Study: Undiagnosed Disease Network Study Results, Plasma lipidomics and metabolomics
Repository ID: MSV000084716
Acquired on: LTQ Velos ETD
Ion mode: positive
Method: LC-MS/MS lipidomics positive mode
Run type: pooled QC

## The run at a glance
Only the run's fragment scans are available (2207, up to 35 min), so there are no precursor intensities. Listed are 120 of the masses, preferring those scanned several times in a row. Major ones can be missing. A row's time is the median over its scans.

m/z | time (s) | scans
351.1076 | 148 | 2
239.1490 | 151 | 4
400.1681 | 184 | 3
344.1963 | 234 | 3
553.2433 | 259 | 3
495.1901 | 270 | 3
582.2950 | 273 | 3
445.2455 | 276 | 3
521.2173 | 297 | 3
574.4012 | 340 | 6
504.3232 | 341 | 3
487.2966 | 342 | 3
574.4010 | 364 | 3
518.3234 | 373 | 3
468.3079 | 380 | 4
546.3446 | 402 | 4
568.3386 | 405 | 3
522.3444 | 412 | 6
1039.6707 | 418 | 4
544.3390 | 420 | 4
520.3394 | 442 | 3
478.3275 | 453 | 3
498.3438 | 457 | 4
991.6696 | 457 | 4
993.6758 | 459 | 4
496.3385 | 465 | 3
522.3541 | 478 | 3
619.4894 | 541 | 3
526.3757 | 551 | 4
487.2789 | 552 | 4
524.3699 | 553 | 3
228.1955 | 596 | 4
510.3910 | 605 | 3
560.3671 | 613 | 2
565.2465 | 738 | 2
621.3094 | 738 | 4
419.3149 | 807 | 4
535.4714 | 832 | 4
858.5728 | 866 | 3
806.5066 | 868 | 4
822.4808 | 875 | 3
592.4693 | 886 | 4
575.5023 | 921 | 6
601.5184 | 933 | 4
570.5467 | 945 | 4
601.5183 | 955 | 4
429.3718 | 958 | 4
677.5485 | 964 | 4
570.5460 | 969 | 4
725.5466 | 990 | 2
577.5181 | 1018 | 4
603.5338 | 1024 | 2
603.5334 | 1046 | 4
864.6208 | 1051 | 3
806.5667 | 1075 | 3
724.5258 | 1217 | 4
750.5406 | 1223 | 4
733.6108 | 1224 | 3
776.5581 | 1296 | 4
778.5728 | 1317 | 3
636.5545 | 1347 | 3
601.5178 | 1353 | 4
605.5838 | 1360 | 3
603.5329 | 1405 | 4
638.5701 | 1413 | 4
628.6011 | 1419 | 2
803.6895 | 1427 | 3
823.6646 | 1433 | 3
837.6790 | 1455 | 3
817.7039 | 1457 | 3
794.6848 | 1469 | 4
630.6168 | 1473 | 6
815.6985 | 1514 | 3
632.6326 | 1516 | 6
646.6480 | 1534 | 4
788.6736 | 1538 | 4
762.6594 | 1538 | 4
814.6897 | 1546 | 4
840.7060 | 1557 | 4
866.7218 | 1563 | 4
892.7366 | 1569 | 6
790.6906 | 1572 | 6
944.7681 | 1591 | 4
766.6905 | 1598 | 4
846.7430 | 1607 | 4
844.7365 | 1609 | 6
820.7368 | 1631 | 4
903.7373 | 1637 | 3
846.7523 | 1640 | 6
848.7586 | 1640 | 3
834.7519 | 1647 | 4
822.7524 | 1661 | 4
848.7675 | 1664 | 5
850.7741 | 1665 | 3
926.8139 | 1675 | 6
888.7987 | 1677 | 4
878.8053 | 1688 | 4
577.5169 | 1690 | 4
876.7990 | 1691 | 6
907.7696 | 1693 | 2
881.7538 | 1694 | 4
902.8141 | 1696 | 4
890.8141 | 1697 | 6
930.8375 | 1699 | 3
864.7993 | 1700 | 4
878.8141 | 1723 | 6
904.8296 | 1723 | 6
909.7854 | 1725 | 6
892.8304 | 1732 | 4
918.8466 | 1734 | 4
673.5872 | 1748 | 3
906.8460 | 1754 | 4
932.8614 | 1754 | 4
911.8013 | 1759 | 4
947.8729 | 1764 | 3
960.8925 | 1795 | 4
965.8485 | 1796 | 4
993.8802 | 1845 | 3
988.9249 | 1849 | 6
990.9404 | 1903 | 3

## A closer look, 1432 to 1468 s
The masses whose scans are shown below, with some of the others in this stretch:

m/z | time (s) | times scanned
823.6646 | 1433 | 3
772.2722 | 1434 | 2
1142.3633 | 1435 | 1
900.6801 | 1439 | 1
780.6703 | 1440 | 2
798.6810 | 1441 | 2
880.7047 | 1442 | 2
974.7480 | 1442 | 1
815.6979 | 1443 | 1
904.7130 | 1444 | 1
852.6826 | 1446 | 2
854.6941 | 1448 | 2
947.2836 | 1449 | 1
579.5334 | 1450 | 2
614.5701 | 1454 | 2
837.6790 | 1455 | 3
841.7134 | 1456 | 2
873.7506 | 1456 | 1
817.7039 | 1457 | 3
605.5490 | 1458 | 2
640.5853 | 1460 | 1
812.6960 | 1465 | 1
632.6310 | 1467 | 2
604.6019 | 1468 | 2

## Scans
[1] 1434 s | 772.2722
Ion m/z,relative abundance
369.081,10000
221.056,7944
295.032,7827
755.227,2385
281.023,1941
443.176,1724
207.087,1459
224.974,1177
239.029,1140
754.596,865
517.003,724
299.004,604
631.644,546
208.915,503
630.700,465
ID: Likely siloxane background ion. This scan alone may not settle the call. Estimated probability 0.93.

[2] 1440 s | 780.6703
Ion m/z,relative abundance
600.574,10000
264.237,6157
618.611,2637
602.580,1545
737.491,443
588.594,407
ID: Composition C47H90NO7+; not identified further. This scan alone may not settle the call.

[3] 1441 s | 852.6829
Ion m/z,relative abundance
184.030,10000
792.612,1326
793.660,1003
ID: Probably PC O-42:4, C50H94NO7P, as [M+H]+. This scan alone may not settle the call. Estimated probability 0.74.

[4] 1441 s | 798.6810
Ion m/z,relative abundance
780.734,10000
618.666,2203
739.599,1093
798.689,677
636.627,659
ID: Best ion formula, uncertain: C47H92NO8+. This scan alone may not settle the call. Some main peaks are unassigned, so the spectrum may be mixed.

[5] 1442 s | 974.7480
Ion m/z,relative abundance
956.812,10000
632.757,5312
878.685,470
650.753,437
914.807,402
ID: Best ion formula, uncertain: C54H104NO13+. This scan alone may not settle the call. Some main peaks are unassigned, so the spectrum may be mixed.

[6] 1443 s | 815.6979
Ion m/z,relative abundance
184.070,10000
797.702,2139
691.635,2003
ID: Composition C47H96N2O6P+; not identified further.

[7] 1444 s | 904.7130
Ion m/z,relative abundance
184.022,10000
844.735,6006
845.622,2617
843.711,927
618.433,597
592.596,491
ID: Best ion formula, uncertain: C54H99NO7P+. This scan alone may not settle the call.

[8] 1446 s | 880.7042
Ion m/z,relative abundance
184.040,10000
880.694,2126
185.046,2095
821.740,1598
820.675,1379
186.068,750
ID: Tentatively the lipid PC O-44:5 (C52H96NO7P, [M+H]+). What was isolated is the M+2 isotope of that ion. Estimated probability 0.59.

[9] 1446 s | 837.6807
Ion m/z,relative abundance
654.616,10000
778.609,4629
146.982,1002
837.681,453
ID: Probably SM 42:1;O2, C47H95N2O6P, as [M+Na]+. Estimated probability 0.83.
Peak assignments: 837.681: precursor; 778.609: C44H86NNaO6P+ (C3H9N lost); 146.982: C2H5NaO4P+

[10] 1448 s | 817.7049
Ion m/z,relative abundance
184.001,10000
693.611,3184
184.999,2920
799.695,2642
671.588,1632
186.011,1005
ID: Best ion formula, uncertain: C47H96N2O6P+. What was isolated is the M+2 isotope of that ion. Estimated probability 0.65.

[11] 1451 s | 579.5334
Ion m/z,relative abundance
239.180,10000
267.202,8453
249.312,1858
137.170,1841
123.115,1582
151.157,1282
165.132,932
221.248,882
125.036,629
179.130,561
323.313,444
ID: Best ion formula, uncertain: C37H71O4+.

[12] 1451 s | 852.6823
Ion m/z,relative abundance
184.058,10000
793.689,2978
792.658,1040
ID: Composition C50H95NO7P+; not identified further. This scan alone may not settle the call.

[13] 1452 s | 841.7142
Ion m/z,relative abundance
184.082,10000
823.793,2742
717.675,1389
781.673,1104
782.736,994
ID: Best ion formula, uncertain: C49H98N2O6P+. This scan alone may not settle the call.

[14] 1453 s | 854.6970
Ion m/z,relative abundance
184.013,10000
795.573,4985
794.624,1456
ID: Best ion formula, uncertain: C50H97NO7P+. This scan alone may not settle the call. Estimated probability 0.71.

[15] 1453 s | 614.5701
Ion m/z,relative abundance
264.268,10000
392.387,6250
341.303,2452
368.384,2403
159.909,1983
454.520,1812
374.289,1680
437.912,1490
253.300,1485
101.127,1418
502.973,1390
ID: Best ion formula, uncertain: C37H76NO5+.

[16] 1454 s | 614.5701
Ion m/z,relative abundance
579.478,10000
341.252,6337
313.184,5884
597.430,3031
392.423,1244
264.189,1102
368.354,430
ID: Best ion formula, uncertain: C37H76NO5+. This scan alone may not settle the call.

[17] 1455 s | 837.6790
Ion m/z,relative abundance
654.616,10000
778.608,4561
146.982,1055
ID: Probably SM 42:1;O2, C47H95N2O6P, as [M+Na]+. Estimated probability 0.83.
Peak assignments: 778.608: C44H86NNaO6P+ (C3H9N lost); 146.982: C2H5NaO4P+

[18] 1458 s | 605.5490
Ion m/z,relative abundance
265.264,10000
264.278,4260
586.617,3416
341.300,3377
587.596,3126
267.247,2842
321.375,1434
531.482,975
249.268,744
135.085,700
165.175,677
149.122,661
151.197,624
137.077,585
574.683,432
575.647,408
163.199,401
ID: Best ion formula, uncertain: C39H73O4+. Some main peaks are unassigned, so the spectrum may be mixed.

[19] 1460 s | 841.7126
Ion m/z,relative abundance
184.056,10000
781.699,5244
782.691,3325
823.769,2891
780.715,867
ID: Best ion formula, uncertain: C49H98N2O6P+. This scan alone may not settle the call. Some main peaks are unassigned, so the spectrum may be mixed.

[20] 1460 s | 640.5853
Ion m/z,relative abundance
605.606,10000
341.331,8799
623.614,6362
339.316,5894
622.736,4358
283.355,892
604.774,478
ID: Best ion formula, uncertain: C39H78NO5+. This scan alone may not settle the call. Some main peaks are unassigned, so the spectrum may be mixed.

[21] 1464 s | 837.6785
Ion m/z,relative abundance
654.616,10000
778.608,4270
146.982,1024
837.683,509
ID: Probably SM 42:1;O2, C47H95N2O6P, as [M+Na]+. Estimated probability 0.83.
Peak assignments: 837.683: precursor; 778.608: C44H86NNaO6P+ (C3H9N lost); 146.982: C2H5NaO4P+

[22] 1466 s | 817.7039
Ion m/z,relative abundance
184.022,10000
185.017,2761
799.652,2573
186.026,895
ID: Best ion formula, uncertain: C47H96N2O6P+. What was isolated is the M+2 isotope of that ion.

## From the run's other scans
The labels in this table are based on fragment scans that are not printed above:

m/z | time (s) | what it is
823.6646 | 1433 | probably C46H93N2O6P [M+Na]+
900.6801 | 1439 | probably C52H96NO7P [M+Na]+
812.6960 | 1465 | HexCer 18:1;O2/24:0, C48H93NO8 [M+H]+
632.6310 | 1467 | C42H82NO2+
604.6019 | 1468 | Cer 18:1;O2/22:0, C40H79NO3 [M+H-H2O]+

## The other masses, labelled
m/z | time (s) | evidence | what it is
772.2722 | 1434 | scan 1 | probably a siloxane background ion
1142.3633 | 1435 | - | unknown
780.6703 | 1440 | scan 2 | probably C47H90NO7+
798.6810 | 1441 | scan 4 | tentatively C47H92NO8+ (the spectrum may be mixed)
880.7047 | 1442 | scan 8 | perhaps an isotope peak of C52H97NO7P+
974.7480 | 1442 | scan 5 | tentatively C54H104NO13+ (the spectrum may be mixed)
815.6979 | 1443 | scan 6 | probably C47H96N2O6P+
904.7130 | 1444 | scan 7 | tentatively C54H99NO7P+
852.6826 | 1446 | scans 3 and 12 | likely PC O-42:4, C50H94NO7P [M+H]+
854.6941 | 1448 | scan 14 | tentatively C50H97NO7P+
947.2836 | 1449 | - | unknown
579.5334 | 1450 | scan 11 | tentatively C37H71O4+
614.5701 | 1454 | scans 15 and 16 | tentatively C37H76NO5+
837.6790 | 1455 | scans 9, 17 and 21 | likely SM 42:1;O2, C47H95N2O6P [M+Na]+
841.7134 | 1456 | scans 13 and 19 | tentatively C49H98N2O6P+
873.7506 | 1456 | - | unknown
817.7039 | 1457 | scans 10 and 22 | perhaps an isotope peak of C47H96N2O6P+
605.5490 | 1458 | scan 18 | tentatively C39H73O4+ (the spectrum may be mixed)
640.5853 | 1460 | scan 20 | tentatively C39H78NO5+ (the spectrum may be mixed)